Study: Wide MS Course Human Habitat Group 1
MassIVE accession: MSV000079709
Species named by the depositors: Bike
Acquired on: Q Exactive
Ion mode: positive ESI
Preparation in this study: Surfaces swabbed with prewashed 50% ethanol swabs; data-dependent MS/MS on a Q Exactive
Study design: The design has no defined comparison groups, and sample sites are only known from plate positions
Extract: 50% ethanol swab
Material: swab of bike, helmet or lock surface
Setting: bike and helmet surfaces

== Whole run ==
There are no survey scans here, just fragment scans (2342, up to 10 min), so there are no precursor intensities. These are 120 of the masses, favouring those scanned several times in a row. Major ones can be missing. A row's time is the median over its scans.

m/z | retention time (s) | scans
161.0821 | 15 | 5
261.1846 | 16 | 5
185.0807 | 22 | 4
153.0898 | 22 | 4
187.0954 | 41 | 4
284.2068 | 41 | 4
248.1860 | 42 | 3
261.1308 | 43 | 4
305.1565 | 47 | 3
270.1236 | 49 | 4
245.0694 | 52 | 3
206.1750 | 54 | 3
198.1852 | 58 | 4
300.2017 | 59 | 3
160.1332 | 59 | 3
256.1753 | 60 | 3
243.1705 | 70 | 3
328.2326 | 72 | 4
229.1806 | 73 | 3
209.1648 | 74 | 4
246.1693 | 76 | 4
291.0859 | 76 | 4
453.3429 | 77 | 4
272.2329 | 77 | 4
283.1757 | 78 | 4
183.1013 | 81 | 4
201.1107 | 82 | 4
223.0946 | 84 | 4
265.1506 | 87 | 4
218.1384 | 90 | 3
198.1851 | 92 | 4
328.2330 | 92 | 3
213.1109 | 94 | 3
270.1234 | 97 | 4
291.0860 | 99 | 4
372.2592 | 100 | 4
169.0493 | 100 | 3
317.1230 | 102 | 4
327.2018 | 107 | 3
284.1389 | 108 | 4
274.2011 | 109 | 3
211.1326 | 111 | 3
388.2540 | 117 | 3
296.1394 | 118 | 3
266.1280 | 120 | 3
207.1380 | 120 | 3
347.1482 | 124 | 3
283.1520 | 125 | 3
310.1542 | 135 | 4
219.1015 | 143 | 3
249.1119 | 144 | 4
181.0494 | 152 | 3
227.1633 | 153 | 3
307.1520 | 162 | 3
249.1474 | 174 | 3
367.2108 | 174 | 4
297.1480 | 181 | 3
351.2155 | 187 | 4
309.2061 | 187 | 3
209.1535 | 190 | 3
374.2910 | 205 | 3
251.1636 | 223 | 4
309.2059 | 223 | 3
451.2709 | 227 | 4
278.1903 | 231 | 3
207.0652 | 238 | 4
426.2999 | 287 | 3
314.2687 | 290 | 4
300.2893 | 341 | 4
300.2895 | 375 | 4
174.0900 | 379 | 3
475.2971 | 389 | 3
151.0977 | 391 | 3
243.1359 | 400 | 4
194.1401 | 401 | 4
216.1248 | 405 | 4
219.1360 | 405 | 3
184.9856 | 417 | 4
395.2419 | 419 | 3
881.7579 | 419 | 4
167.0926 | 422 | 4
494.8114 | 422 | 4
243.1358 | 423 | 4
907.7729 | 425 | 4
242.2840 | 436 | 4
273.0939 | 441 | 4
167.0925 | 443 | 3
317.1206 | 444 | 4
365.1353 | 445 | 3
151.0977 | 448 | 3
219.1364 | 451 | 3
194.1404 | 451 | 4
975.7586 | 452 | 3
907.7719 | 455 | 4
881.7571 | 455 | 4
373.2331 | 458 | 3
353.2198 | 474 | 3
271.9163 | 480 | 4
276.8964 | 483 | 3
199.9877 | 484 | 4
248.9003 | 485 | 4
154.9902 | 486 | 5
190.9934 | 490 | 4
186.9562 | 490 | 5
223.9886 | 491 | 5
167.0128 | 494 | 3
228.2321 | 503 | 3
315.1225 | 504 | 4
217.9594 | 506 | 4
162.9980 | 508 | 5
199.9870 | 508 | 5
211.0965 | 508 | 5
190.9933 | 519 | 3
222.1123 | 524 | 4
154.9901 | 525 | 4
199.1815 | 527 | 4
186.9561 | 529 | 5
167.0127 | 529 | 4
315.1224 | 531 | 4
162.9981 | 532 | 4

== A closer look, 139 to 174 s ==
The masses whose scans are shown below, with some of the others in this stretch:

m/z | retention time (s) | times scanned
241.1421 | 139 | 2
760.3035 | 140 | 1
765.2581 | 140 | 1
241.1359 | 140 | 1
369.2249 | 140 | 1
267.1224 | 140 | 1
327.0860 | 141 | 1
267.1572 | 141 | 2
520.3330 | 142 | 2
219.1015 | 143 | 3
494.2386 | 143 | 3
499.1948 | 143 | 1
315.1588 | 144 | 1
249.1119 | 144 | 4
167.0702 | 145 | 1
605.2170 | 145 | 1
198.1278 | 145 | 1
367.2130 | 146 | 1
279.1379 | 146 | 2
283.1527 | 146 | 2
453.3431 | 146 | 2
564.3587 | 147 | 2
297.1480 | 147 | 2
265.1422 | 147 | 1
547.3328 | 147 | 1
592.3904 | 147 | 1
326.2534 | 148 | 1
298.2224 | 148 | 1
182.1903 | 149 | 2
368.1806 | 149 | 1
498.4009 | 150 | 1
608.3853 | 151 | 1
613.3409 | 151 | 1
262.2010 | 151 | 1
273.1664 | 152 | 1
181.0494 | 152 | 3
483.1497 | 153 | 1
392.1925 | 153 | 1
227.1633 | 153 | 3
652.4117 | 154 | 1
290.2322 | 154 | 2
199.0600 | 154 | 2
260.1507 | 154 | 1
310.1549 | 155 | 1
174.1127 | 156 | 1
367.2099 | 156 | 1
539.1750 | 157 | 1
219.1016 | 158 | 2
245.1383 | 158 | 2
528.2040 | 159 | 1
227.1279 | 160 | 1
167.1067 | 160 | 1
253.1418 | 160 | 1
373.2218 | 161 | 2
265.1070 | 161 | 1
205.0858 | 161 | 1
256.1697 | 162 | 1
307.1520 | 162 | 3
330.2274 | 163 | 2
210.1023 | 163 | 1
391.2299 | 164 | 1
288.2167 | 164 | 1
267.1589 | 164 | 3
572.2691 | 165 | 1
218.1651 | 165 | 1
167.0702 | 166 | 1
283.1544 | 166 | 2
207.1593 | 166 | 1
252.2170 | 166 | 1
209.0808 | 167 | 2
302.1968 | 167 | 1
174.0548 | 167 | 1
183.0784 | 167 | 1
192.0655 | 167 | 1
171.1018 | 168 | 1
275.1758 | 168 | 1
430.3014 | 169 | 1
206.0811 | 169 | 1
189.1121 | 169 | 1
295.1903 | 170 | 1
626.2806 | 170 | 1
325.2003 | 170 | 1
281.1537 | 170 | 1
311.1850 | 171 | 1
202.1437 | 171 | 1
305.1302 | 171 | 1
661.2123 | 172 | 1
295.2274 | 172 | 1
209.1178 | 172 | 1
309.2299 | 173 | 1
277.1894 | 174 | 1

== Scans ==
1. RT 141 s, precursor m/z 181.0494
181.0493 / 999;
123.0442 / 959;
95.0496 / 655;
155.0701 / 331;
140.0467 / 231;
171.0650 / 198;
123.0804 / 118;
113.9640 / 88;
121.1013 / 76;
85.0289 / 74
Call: Composition C9H9O4+; not identified further. May be an in-source fragment. Confidence 1.00.
Peak formulas, by exact mass: m/z 85.0289 C4H5O2+ loss of C5H4O2 | m/z 95.0496 C6H7O+ loss of C3H2O3 | m/z 123.0442 C7H7O2+ loss of C2H2O2 | m/z 140.0467 C7H8O3+• | m/z 181.0493 C9H9O4+ (precursor)

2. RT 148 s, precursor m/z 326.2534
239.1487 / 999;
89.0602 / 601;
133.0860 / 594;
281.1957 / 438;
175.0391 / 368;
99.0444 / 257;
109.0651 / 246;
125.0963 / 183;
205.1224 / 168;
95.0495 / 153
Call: C15H36NO6+; most likely C15H32O6 as [M+NH4]+. No structure assigned. Confidence 0.91. Likely class: Organooxygen compounds.
Peak formulas, by exact mass: m/z 89.0602 C4H9O2+ | m/z 95.0495 C6H7O+ | m/z 99.0444 C5H7O2+ | m/z 109.0651 C7H9O+ | m/z 125.0963 C8H13O+ | m/z 133.0860 C6H13O3+ | m/z 239.1487 C10H23O6+ loss of C5H13N | m/z 281.1957 C13H29O6+ loss of C2H7N

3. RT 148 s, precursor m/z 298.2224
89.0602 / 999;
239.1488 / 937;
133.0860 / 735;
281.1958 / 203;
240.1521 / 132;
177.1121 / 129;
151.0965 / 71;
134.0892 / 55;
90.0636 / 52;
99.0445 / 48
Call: C13H32NO6+; most likely C13H28O6 as [M+NH4]+. No structure assigned. Confidence 0.96.
Peak formulas, by exact mass: m/z 89.0602 C4H9O2+ | m/z 99.0445 C5H7O2+ | m/z 133.0860 C6H13O3+ | m/z 151.0965 C6H15O4+ loss of C7H17NO2 | m/z 239.1488 C10H23O6+ loss of C3H9N | m/z 281.1958 C13H29O6+ loss of NH3

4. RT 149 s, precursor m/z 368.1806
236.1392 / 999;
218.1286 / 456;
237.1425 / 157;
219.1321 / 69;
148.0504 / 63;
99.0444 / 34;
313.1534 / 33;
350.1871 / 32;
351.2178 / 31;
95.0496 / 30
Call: C17H26N3O6+; most likely C17H25N3O6 as [M+H]+. No structure assigned. Confidence 0.91. Likely class: Pyrimidine nucleosides.
Candidates for C17H25N3O6 [M+H]+, with the chance of each: CCCCCC(O)c1cnc2ccn(C3OC(CO)C(O)C3O)c(=O)n12 (in silico) 0.15 | not listed 0.85
Peak formulas, by exact mass: m/z 148.0504 C7H6N3O+ | m/z 218.1286 C12H16N3O+ loss of C5H10O5 | m/z 236.1392 C12H18N3O2+ loss of C5H8O4

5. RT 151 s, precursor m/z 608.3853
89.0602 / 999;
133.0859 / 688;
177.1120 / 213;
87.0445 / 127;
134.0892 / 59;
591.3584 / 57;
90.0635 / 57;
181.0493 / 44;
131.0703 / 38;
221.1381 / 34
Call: Tentative: HO-PEG13-OH (C26H54O14, [M+NH4]+), OCCOCCOCCOCCOCCOCCOCCOCCOCCOCCOCCOCCOCCO, or a close isomer.
Peak formulas, by exact mass: m/z 87.0445 C4H7O2+ | m/z 89.0602 C4H9O2+ | m/z 133.0859 C6H13O3+ | m/z 177.1120 C8H17O4+ | m/z 221.1381 C10H21O5+

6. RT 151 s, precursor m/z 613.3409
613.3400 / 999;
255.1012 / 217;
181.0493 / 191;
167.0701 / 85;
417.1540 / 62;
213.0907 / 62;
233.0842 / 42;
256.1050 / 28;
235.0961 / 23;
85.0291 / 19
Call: Comes out with scan 5, and together they fit one molecule, C26H54O14, as [M+NH4]+ there and [M+Na]+ here. C26H54O14, seen as [M+Na]+; assigned to HO-PEG13-OH, OCCOCCOCCOCCOCCOCCOCCOCCOCCOCCOCCOCCOCCO. Confidence 0.91. Likely class: Organooxygen compounds. Another ion of the same compound would help confirm this.
Peak formulas, by exact mass: m/z 85.0291 C4H5O2+ | m/z 167.0701 C9H11O3+ | m/z 181.0493 C9H9O4+ | m/z 213.0907 C14H13O2+ | m/z 235.0961 C13H15O4+ | m/z 255.1012 C16H15O3+ | m/z 613.3400 C26H54NaO14+ (precursor)

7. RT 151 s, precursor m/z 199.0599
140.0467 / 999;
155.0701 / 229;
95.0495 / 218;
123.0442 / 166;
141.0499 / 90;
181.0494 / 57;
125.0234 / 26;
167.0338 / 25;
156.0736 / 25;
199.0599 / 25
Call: Putatively Syringic acid (C9H10O5, [M+H]+): COc1cc(C(=O)O)cc(OC)c1O. Belongs to Benzene and substituted derivatives.
Peak formulas, by exact mass: m/z 95.0495 C6H7O+ loss of C3H4O4 | m/z 123.0442 C7H7O2+ loss of C2H4O3 | m/z 125.0234 C6H5O3+ loss of C3H6O2 | m/z 140.0467 C7H8O3+• | m/z 155.0701 C8H11O3+ loss of CO2 | m/z 167.0338 C8H7O4+ loss of CH4O | m/z 181.0494 C9H9O4+ loss of H2O | m/z 199.0599 C9H11O5+ (precursor)

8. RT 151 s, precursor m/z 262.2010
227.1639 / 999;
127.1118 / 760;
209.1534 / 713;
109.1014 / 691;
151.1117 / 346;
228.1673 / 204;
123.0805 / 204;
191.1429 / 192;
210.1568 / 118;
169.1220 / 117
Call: C13H28NO4+; most likely C13H24O4 as [M+NH4]+. No structure assigned. Confidence 0.99.
Candidates for C13H24O4 [M+NH4]+, with the chance of each: CC(=O)CCC(O)C1(C)CCC(C(C)(C)O)O1 0.11 | not listed 0.89
Peak formulas, by exact mass: m/z 109.1014 C8H13+ | m/z 123.0805 C8H11O+ | m/z 127.1118 C8H15O+ loss of C5H13NO3 | m/z 151.1117 C10H15O+ | m/z 169.1220 C10H17O2+ | m/z 191.1429 C13H19O+ | m/z 209.1534 C13H21O2+ loss of 2 H2O + NH3 | m/z 227.1639 C13H23O3+ loss of H2O + NH3

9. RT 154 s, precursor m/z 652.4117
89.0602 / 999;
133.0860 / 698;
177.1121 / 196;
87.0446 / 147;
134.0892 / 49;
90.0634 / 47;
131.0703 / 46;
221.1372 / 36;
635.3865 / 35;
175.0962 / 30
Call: Tentative: HO-PEG14-OH (C28H58O15, [M+NH4]+), C(COCCOCCOCCOCCOCCOCCOCCOCCO)OCCOCCOCCOCCOCCO, or a close isomer.
Peak formulas, by exact mass: m/z 87.0446 C4H7O2+ | m/z 89.0602 C4H9O2+ | m/z 131.0703 C6H11O3+ | m/z 133.0860 C6H13O3+ | m/z 175.0962 C8H15O4+ | m/z 177.1121 C8H17O4+ | m/z 635.3865 C28H59O15+ loss of NH3

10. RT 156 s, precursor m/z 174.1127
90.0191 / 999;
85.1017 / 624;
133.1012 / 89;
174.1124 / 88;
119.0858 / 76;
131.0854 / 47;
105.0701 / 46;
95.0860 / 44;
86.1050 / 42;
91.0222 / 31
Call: C8H16NO3+; most likely C8H15NO3 as [M+H]+. No structure assigned. Confidence 0.84. Likely class: Carboxylic acids and derivatives.
Peak formulas, by exact mass: m/z 85.1017 C6H13+ loss of C2H3NO3 | m/z 90.0191 C2H4NO3+ loss of C6H12 | m/z 95.0860 C7H11+ loss of CH5NO3 | m/z 174.1124 C8H16NO3+ (precursor)

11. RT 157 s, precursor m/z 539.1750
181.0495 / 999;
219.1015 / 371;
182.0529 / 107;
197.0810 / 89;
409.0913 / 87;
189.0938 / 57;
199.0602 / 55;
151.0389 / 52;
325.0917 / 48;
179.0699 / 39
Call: C25H31O13+; most likely C25H30O13 as [M+H]+. No structure assigned. Confidence 0.99. Likely class: Tannins.
Candidates for C25H30O13 [M+H]+, with the chance of each: COc1cc(C(=O)CCO)ccc1OC1OC(COC(=O)c2cc(OC)c(O)c(OC)c2)C(O)C(O)C1O (in silico) 0.09 | COc1cc(C(=O)CCOC2OC(COC(=O)c3cc(OC)c(O)c(OC)c3)C(O)C(O)C2O)ccc1O (in silico) 0.03 | not listed 0.88
Peak formulas, by exact mass: m/z 151.0389 C8H7O3+ | m/z 181.0495 C9H9O4+ | m/z 197.0810 C10H13O4+ | m/z 199.0602 C9H11O5+ | m/z 219.1015 C13H15O3+ | m/z 325.0917 C15H17O8+ | m/z 409.0913 C22H17O8+

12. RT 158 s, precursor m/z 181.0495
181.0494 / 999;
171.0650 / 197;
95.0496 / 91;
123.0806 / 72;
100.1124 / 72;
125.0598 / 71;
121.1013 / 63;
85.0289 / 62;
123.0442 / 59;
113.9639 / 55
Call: Elutes with scan 7, and together they fit one molecule, C9H10O5, as [M+H]+ there and [M+H-H2O]+ here. So this ion is probably C9H9O4+.

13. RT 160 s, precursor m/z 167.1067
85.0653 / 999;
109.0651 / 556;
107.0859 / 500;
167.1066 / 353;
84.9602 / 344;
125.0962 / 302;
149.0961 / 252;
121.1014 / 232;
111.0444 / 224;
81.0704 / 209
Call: Composition C10H15O2+; not identified further. Confidence 1.00.
Peak formulas, by exact mass: m/z 81.0704 C6H9+ loss of C4H6O2 | m/z 85.0653 C5H9O+ loss of C5H6O | m/z 107.0859 C8H11+ loss of C2H4O2 | m/z 109.0651 C7H9O+ loss of C3H6O | m/z 111.0444 C6H7O2+ loss of C4H8 | m/z 125.0962 C8H13O+ loss of C2H2O | m/z 149.0961 C10H13O+ loss of H2O | m/z 167.1066 C10H15O2+ (precursor)

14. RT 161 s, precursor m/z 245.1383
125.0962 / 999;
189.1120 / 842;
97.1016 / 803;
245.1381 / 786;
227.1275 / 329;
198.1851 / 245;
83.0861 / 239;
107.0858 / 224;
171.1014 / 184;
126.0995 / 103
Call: Composition C12H21O5+; not identified further. Confidence 0.99.
Peak formulas, by exact mass: m/z 83.0861 C6H11+ loss of C6H10O5 | m/z 97.1016 C7H13+ loss of C5H8O5 | m/z 107.0858 C8H11+ loss of C4H10O5 | m/z 125.0962 C8H13O+ loss of C4H8O4 | m/z 171.1014 C9H15O3+ loss of C3H6O2 | m/z 189.1120 C9H17O4+ loss of C3H4O | m/z 227.1275 C12H19O4+ loss of H2O | m/z 245.1381 C12H21O5+ (precursor)

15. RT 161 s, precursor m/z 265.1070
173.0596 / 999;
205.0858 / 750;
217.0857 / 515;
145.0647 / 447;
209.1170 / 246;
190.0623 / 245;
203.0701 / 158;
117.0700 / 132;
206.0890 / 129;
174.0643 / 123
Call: Composition C14H17O5+; not identified further. Confidence 1.00.
Peak formulas, by exact mass: m/z 117.0700 C9H9+ loss of C5H8O5 | m/z 145.0647 C10H9O+ loss of C4H8O4 | m/z 173.0596 C11H9O2+ loss of C3H8O3 | m/z 190.0623 C11H10O3+• | m/z 203.0701 C12H11O3+ loss of C2H6O2 | m/z 205.0858 C12H13O3+ loss of C2H4O2 | m/z 209.1170 C12H17O3+ loss of C2O2 | m/z 217.0857 C13H13O3+ loss of CH4O2

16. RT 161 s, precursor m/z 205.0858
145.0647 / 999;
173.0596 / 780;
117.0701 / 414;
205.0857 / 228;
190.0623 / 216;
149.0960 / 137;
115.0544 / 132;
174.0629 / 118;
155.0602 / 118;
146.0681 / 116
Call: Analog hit: Sinapyl alcohol | COc1cc(C=CCO)cc(OC)c1O | [M+H-H2O]+ | delta +12.0000 | +C. 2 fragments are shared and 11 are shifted. That gives C12H13O3+. The link is tentative.
Peak formulas, by exact mass: m/z 115.0544 C9H7+ loss of C3H6O3 | m/z 117.0701 C9H9+ loss of C3H4O3 | m/z 145.0647 C10H9O+ loss of C2H4O2 | m/z 173.0596 C11H9O2+ loss of CH4O | m/z 190.0623 C11H10O3+• | m/z 205.0857 C12H13O3+ (precursor)

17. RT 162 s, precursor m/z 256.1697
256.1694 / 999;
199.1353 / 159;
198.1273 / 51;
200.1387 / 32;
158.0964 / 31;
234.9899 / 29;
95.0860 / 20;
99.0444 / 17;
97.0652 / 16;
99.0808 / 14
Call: Composition C17H22NO+; not identified further. Confidence 0.99.
Peak formulas, by exact mass: m/z 95.0860 C7H11+ loss of C10H11NO | m/z 97.0652 C6H9O+ loss of C11H13N | m/z 99.0808 C6H11O+ loss of C11H11N | m/z 158.0964 C11H12N+ loss of C6H10O | m/z 198.1273 C14H16N+ loss of C3H6O | m/z 199.1353 C14H17N+• | m/z 256.1694 C17H22NO+ (precursor)

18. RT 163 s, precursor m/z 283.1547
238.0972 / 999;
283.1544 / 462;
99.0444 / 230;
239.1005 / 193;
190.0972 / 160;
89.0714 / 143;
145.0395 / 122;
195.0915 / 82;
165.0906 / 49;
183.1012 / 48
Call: Best ion formula, uncertain: C15H23O5+. This scan alone may not settle the call. Much of the strong signal is not assigned to this ion.

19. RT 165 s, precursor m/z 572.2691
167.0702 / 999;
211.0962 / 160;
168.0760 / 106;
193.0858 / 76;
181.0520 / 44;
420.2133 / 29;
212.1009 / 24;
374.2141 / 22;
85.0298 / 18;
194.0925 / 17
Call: C27H42NO12+; most likely C27H38O12 as [M+NH4]+. No structure assigned. Confidence 0.99. Likely class: Lignan glycosides.
Peak formulas, by exact mass: m/z 167.0702 C9H11O3+ | m/z 193.0858 C11H13O3+ | m/z 211.0962 C11H15O4+

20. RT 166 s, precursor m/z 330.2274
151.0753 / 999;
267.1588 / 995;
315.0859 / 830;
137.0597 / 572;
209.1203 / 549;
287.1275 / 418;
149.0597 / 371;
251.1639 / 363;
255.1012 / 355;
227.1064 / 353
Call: C17H32NO5+; most likely C17H28O5 as [M+NH4]+. No structure assigned. Confidence 0.79.
Peak formulas, by exact mass: m/z 137.0597 C8H9O2+ | m/z 149.0597 C9H9O2+ | m/z 151.0753 C9H11O2+ | m/z 251.1639 C15H23O3+ | m/z 267.1588 C15H23O4+

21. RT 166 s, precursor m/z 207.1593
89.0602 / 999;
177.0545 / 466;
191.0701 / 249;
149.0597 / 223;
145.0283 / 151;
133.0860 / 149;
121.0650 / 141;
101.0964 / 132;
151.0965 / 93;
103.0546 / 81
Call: Tentatively Triethylene glycol monobutyl ether, CCCCOCCOCCOCCO or a related isomer (C10H22O4, [M+H]+). Confidence 0.56. Likely class: Organooxygen compounds.
Candidates for C10H22O4 [M+H]+, with the chance of each: Triethylene glycol monobutyl ether, CCCCOCCOCCOCCO 0.26 | not listed 0.74
Peak formulas, by exact mass: m/z 89.0602 C4H9O2+ loss of C6H14O2 | m/z 101.0964 C6H13O+ loss of C4H10O3 | m/z 133.0860 C6H13O3+ loss of C4H10O | m/z 151.0965 C6H15O4+ loss of C4H8

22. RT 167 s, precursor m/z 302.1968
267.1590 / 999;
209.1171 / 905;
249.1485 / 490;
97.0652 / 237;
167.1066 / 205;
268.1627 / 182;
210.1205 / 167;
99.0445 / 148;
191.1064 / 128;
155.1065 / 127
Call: C15H28NO5+; most likely C15H24O5 as [M+NH4]+. No structure assigned. Confidence 0.99.
Peak formulas, by exact mass: m/z 97.0652 C6H9O+ | m/z 99.0445 C5H7O2+ | m/z 155.1065 C9H15O2+ loss of C6H13NO3 | m/z 167.1066 C10H15O2+ loss of C5H13NO3 | m/z 191.1064 C12H15O2+ | m/z 209.1171 C12H17O3+ | m/z 249.1485 C15H21O3+ loss of 2 H2O + NH3 | m/z 267.1590 C15H23O4+ loss of H2O + NH3

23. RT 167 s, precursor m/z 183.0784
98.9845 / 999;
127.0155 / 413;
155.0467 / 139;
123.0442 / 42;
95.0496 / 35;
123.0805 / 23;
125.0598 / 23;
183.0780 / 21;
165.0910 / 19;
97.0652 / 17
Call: C6H15O4P, seen as [M+H]+; assigned to Triethyl phosphate, CCOP(=O)(OCC)OCC. Confidence 0.97. Likely class: Organic phosphoric acids and derivatives.
Candidates for C6H15O4P [M+H]+, with the chance of each: Triethyl phosphate, CCOP(=O)(OCC)OCC 0.97 | not listed 0.03
Peak formulas, by exact mass: m/z 98.9845 H4O4P+ loss of C6H12 | m/z 127.0155 C2H8O4P+ loss of C4H8 | m/z 155.0467 C4H12O4P+ loss of C2H4 | m/z 183.0780 C6H16O4P+ (precursor)

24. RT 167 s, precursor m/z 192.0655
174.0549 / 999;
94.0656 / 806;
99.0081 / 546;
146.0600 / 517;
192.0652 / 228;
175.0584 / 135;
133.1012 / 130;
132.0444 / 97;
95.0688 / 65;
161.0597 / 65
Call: C10H10NO3+; most likely C10H9NO3 as [M+H]+. No structure assigned. Confidence 1.00. Likely class: Benzene and substituted derivatives.
Candidates for C10H9NO3 [M+H]+, with the chance of each: 4-anilino-4-oxobut-2-enoic acid, O=C(O)C=CC(=O)Nc1ccccc1 0.47 | not listed 0.53
Peak formulas, by exact mass: m/z 94.0656 C6H8N+ loss of C4H2O3 | m/z 99.0081 C4H3O3+ loss of C6H7N | m/z 132.0444 C8H6NO+ loss of C2H4O2 | m/z 146.0600 C9H8NO+ loss of CH2O2 | m/z 174.0549 C10H8NO2+ loss of H2O | m/z 192.0652 C10H10NO3+ (precursor)

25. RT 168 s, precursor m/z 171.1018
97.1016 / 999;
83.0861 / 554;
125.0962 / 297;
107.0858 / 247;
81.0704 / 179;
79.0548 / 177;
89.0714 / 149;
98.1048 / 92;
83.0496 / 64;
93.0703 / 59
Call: Composition C9H15O3+; not identified further. Confidence 1.00.
Peak formulas, by exact mass: m/z 79.0548 C6H7+ loss of C3H8O3 | m/z 81.0704 C6H9+ loss of C3H6O3 | m/z 83.0496 C5H7O+ loss of C4H8O2 | m/z 83.0861 C6H11+ loss of C3H4O3 | m/z 93.0703 C7H9+ loss of C2H6O3 | m/z 97.1016 C7H13+ loss of C2H2O3 | m/z 107.0858 C8H11+ loss of CH2O2 + H2O | m/z 125.0962 C8H13O+ loss of CH2O2

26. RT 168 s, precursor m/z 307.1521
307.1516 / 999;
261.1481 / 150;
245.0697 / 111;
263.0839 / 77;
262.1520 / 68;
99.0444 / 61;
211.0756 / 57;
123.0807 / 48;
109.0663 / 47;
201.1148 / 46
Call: Appears at about the same time as scan 22, and the two masses fit one molecule, C15H24O5, as [M+NH4]+ there and [M+Na]+ here. That would make the ion C15H24NaO5+.

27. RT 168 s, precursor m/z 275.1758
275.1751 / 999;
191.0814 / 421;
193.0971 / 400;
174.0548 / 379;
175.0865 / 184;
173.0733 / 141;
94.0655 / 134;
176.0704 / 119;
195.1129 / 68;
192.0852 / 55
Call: Small ions: 94.0655 C6H8N+. Tentative formulas, best first: C16H23N2O2+ 0.24. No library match.

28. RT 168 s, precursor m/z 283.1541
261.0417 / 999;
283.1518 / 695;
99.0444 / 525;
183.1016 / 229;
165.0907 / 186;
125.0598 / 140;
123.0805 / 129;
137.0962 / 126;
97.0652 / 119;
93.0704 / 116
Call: Mass differences fit C6H10O4 to 137.0962. Small ions: 137.0962 C9H13O+, 125.0598 C7H9O2+, 123.0805 C8H11O+, 99.0444 C5H7O2+, 97.0652 C6H9O+, 93.0704 C7H9+. No formula scored well. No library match.

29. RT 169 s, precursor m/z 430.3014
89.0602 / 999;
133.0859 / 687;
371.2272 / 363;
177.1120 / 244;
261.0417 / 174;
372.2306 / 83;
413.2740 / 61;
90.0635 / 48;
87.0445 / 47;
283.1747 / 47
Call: C19H44NO9+; most likely C19H40O9 as [M+NH4]+. No structure assigned. Confidence 0.94. Likely class: Organooxygen compounds.
Candidates for C19H40O9 [M+NH4]+, with the chance of each: CC(CO)OCC(C)OCC(C)OCCOCCOCCOCCOCCO (in silico) 0.15 | CCCOCCOCCOCCOCCOCCOCCOCCOCCO 0.07 | CC(C)OCCOCCOCCOCCOCCOCCOCCOCCO 0.04 | CC(O)COC(C)COC(C)COCCOCCOCCOCCOCCO (in silico) 0.03 | not listed 0.71
Peak formulas, by exact mass: m/z 87.0445 C4H7O2+ | m/z 89.0602 C4H9O2+ | m/z 133.0859 C6H13O3+ | m/z 177.1120 C8H17O4+ | m/z 283.1747 C12H27O7+ loss of C7H17NO2 | m/z 371.2272 C16H35O9+ loss of C3H9N | m/z 413.2740 C19H41O9+ loss of NH3

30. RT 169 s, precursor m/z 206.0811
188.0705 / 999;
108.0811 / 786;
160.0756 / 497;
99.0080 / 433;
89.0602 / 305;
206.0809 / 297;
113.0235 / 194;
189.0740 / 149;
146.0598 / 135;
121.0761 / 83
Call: C11H12NO3+; most likely C11H11NO3 as [M+H]+. No structure assigned. Confidence 0.90.
Candidates for C11H11NO3 [M+H]+, with the chance of each: 4-(4-methylanilino)-4-oxobut-2-enoic acid, Cc1ccc(NC(=O)C=CC(=O)O)cc1 0.15 | 4-(2-methylanilino)-4-oxobut-2-enoic acid, Cc1ccccc1NC(=O)C=CC(=O)O 0.04 | not listed 0.81
Peak formulas, by exact mass: m/z 99.0080 C4H3O3+ loss of C7H9N | m/z 108.0811 C7H10N+ loss of C4H2O3 | m/z 113.0235 C5H5O3+ loss of C6H7N | m/z 146.0598 C9H8NO+ loss of C2H4O2 | m/z 160.0756 C10H10NO+ loss of CH2O2 | m/z 188.0705 C11H10NO2+ loss of H2O | m/z 206.0809 C11H12NO3+ (precursor)

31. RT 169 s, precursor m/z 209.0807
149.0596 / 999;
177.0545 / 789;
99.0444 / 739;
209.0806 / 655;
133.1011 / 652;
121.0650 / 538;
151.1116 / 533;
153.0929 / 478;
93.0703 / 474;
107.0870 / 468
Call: Composition C11H13O4+; not identified further. Confidence 1.00.
Peak formulas, by exact mass: m/z 93.0703 C7H9+ loss of C4H4O4 | m/z 99.0444 C5H7O2+ loss of C6H6O2 | m/z 121.0650 C8H9O+ loss of C3H4O3 | m/z 149.0596 C9H9O2+ loss of C2H4O2 | m/z 177.0545 C10H9O3+ loss of CH4O | m/z 209.0806 C11H13O4+ (precursor)

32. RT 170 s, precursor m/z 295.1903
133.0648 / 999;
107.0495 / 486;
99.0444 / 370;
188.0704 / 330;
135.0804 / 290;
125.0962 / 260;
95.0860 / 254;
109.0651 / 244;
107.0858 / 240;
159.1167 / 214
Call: C17H27O4+; most likely C17H26O4 as [M+H]+. No structure assigned. Confidence 0.98.
Peak formulas, by exact mass: m/z 95.0860 C7H11+ | m/z 99.0444 C5H7O2+ loss of C12H20O2 | m/z 107.0495 C7H7O+ loss of C10H20O3 | m/z 107.0858 C8H11+ loss of C9H16O4 | m/z 109.0651 C7H9O+ loss of C10H18O3 | m/z 125.0962 C8H13O+ loss of C9H14O3 | m/z 133.0648 C9H9O+ loss of C8H18O3 | m/z 135.0804 C9H11O+ loss of C8H16O3 | m/z 159.1167 C12H15+ loss of C5H12O4

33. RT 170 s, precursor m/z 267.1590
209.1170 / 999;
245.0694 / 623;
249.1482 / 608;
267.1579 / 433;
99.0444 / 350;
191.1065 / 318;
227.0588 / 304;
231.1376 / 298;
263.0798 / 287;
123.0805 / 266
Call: Appears at about the same time as scan 22, and together they fit one molecule, C15H24O5, as [M+NH4]+ there and [M+H-H2O]+ here. So this ion is probably C15H23O4+.
Peak formulas, by exact mass: m/z 99.0444 C5H7O2+ loss of C10H16O2 | m/z 123.0805 C8H11O+ loss of C7H12O3 | m/z 191.1065 C12H15O2+ loss of C3H8O2 | m/z 209.1170 C12H17O3+ loss of C3H6O | m/z 231.1376 C15H19O2+ loss of 2 H2O | m/z 249.1482 C15H21O3+ loss of H2O | m/z 267.1579 C15H23O4+ (precursor)

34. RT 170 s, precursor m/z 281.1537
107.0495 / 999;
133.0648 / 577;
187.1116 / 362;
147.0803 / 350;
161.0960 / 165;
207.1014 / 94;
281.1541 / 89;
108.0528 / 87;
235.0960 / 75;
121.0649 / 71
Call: Composition C19H21O2+; not identified further. Confidence 0.98.
Peak formulas, by exact mass: m/z 107.0495 C7H7O+ loss of C12H14O | m/z 121.0649 C8H9O+ loss of C11H12O | m/z 133.0648 C9H9O+ loss of C10H12O | m/z 147.0803 C10H11O+ loss of C9H10O | m/z 161.0960 C11H13O+ loss of C8H8O | m/z 187.1116 C13H15O+ loss of C6H6O | m/z 281.1541 C19H21O2+ (precursor)

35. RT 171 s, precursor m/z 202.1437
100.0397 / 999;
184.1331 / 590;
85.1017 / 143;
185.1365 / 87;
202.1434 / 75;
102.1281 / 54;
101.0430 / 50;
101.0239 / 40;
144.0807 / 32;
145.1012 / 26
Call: C10H20NO3+; most likely C10H19NO3 as [M+H]+. No structure assigned. Confidence 0.99. Likely class: Fatty Acyls.
Peak formulas, by exact mass: m/z 85.1017 C6H13+ loss of C4H7NO3 | m/z 100.0397 C4H6NO2+ loss of C6H14O | m/z 102.1281 C6H16N+ loss of C4H4O3 | m/z 184.1331 C10H18NO2+ loss of H2O | m/z 202.1434 C10H20NO3+ (precursor)

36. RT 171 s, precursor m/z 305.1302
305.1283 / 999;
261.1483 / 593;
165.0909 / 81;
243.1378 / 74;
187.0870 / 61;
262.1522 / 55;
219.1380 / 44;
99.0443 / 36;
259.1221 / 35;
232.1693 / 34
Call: Small ions: 99.0443 C5H7O2+. No formula scored well. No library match.

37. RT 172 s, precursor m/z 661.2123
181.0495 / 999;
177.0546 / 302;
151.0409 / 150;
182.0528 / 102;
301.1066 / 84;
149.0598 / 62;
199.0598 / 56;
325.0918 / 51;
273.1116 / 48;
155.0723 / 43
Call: Composition C32H37O15+; not identified further. Confidence 0.98.
Peak formulas, by exact mass: m/z 149.0598 C9H9O2+ | m/z 177.0546 C10H9O3+ | m/z 181.0495 C9H9O4+ | m/z 199.0598 C9H11O5+ | m/z 273.1116 C16H17O4+ | m/z 301.1066 C17H17O5+ | m/z 325.0918 C15H17O8+

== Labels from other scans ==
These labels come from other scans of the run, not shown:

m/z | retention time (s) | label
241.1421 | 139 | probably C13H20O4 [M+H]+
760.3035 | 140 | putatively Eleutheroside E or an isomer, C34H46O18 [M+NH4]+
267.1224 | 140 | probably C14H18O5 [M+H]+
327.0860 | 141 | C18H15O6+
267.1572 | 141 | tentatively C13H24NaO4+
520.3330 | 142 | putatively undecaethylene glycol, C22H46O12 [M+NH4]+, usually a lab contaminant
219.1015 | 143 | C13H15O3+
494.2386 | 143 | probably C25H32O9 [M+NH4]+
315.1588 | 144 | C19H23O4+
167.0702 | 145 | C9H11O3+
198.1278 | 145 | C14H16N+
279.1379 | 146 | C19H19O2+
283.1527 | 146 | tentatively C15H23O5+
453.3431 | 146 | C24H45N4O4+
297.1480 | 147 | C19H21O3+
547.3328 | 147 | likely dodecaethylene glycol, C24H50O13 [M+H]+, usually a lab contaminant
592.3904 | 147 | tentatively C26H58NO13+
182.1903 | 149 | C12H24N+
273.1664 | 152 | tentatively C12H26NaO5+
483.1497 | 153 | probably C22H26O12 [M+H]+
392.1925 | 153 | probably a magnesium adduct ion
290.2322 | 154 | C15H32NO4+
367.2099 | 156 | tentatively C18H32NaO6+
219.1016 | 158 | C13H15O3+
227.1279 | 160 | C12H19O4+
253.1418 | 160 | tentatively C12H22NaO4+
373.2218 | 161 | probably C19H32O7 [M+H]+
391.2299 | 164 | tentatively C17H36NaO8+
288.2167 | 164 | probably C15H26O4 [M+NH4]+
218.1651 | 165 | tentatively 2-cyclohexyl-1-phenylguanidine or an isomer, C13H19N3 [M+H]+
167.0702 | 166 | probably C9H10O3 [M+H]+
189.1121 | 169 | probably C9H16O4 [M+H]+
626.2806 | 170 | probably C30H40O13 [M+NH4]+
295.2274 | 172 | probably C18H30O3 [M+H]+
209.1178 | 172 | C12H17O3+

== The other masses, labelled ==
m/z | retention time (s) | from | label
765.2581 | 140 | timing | probably [M+Na]+ of the molecule that gives 760.3035 (putatively Eleutheroside E or an isomer)
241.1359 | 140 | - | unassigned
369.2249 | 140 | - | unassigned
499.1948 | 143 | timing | probably [M+Na]+ of the molecule that gives 494.2386 (C25H32O9)
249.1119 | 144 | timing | probably [M+H-H2O]+ of the molecule that gives 267.1224 (C14H18O5)
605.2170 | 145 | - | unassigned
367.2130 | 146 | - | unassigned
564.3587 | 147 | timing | probably [M+NH4]+ of the molecule that gives 547.3328 (likely dodecaethylene glycol), usually a lab contaminant
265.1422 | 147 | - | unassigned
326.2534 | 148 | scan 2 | probably C15H32O6 [M+NH4]+
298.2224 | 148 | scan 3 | probably C13H28O6 [M+NH4]+, in a PEG-type series, so probably a contaminant
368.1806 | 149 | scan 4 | probably C17H25N3O6 [M+H]+
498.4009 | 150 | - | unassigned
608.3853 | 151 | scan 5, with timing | probably [M+NH4]+ of the molecule that gives 613.3409 (likely HO-PEG13-OH), usually a lab contaminant
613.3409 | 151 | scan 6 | likely HO-PEG13-OH, C26H54O14 [M+Na]+, usually a lab contaminant
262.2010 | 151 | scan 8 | probably C13H24O4 [M+NH4]+
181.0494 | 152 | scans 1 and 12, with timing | probably [M+H-H2O]+ of the molecule that gives 199.0600 (putatively Syringic acid)
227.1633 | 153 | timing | probably [M+H-H2O]+ of the molecule that gives 262.2010 (C13H24O4)
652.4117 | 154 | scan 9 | tentatively HO-PEG14-OH or an isomer, C28H58O15 [M+NH4]+, usually a lab contaminant
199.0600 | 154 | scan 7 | putatively Syringic acid, C9H10O5 [M+H]+
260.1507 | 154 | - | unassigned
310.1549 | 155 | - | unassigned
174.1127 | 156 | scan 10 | probably C8H15NO3 [M+H]+
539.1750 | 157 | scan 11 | probably C25H30O13 [M+H]+
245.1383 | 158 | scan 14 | C12H21O5+
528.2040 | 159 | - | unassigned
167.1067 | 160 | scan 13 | C10H15O2+
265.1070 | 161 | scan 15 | C14H17O5+
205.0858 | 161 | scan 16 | C12H13O3+
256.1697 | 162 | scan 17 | C17H22NO+
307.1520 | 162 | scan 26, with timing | probably [M+Na]+ of the molecule that gives 302.1968 (C15H24O5)
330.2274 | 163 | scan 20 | probably C17H28O5 [M+NH4]+
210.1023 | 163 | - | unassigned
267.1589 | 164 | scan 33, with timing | probably [M+H-H2O]+ of the molecule that gives 302.1968 (C15H24O5)
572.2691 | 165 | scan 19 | probably C27H38O12 [M+NH4]+
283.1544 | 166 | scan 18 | tentatively C15H23O5+ (the spectrum may be mixed)
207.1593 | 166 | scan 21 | tentatively Triethylene glycol monobutyl ether or an isomer, C10H22O4 [M+H]+, usually a lab contaminant
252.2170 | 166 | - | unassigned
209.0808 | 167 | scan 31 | C11H13O4+
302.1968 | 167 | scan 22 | probably C15H24O5 [M+NH4]+
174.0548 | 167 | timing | probably [M+H-H2O]+ of the molecule that gives 192.0655 (C10H9NO3)
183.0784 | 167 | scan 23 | Triethyl phosphate, C6H15O4P [M+H]+, usually a lab contaminant
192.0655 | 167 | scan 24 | probably C10H9NO3 [M+H]+
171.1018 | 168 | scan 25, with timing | probably [M+H-H2O]+ of the molecule that gives 189.1121 (C9H16O4)
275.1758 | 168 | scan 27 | unassigned
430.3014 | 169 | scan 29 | probably C19H40O9 [M+NH4]+, in a PEG-type series, so probably a contaminant
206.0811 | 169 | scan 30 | probably C11H11NO3 [M+H]+
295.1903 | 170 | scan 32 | probably C17H26O4 [M+H]+
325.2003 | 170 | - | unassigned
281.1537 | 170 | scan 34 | C19H21O2+
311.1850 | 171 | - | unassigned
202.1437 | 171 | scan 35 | probably C10H19NO3 [M+H]+
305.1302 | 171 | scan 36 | unassigned
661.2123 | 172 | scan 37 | C32H37O15+
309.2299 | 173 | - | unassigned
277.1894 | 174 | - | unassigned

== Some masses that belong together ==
- At 140 s, 2 masses probably come from one molecule, putatively Eleutheroside E or an isomer (C34H46O18): 760.3035 [M+NH4]+ and 765.2581 [M+Na]+.
- At 140 s, 2 masses probably come from one molecule, C14H18O5: 267.1224 [M+H]+ and 249.1119 [M+H-H2O]+.
- At 143 s, 2 masses probably come from one molecule, C25H32O9: 494.2386 [M+NH4]+ and 499.1948 [M+Na]+.
- At 147 s, 2 masses probably come from one molecule, likely dodecaethylene glycol (C24H50O13), usually a lab contaminant: 547.3328 [M+H]+ and 564.3587 [M+NH4]+.
- At 151 s, 2 masses probably come from one molecule, likely HO-PEG13-OH (C26H54O14), usually a lab contaminant: 613.3409 [M+Na]+ and 608.3853 [M+NH4]+.
- At 151 s, 2 masses probably come from one molecule, C13H24O4: 262.2010 [M+NH4]+ and 227.1633 [M+H-H2O]+.
- At 154 s, 2 masses probably come from one molecule, putatively Syringic acid (C9H10O5): 199.0600 [M+H]+ and 181.0494 [M+H-H2O]+.
- At 167 s, 3 masses probably come from one molecule, C15H24O5: 302.1968 [M+NH4]+, 307.1520 [M+Na]+ and 267.1589 [M+H-H2O]+.
- At 167 s, 2 masses probably come from one molecule, C10H9NO3: 192.0655 [M+H]+ and 174.0548 [M+H-H2O]+.
- At 169 s, 2 masses probably come from one molecule, C9H16O4: 189.1121 [M+H]+ and 171.1018 [M+H-H2O]+.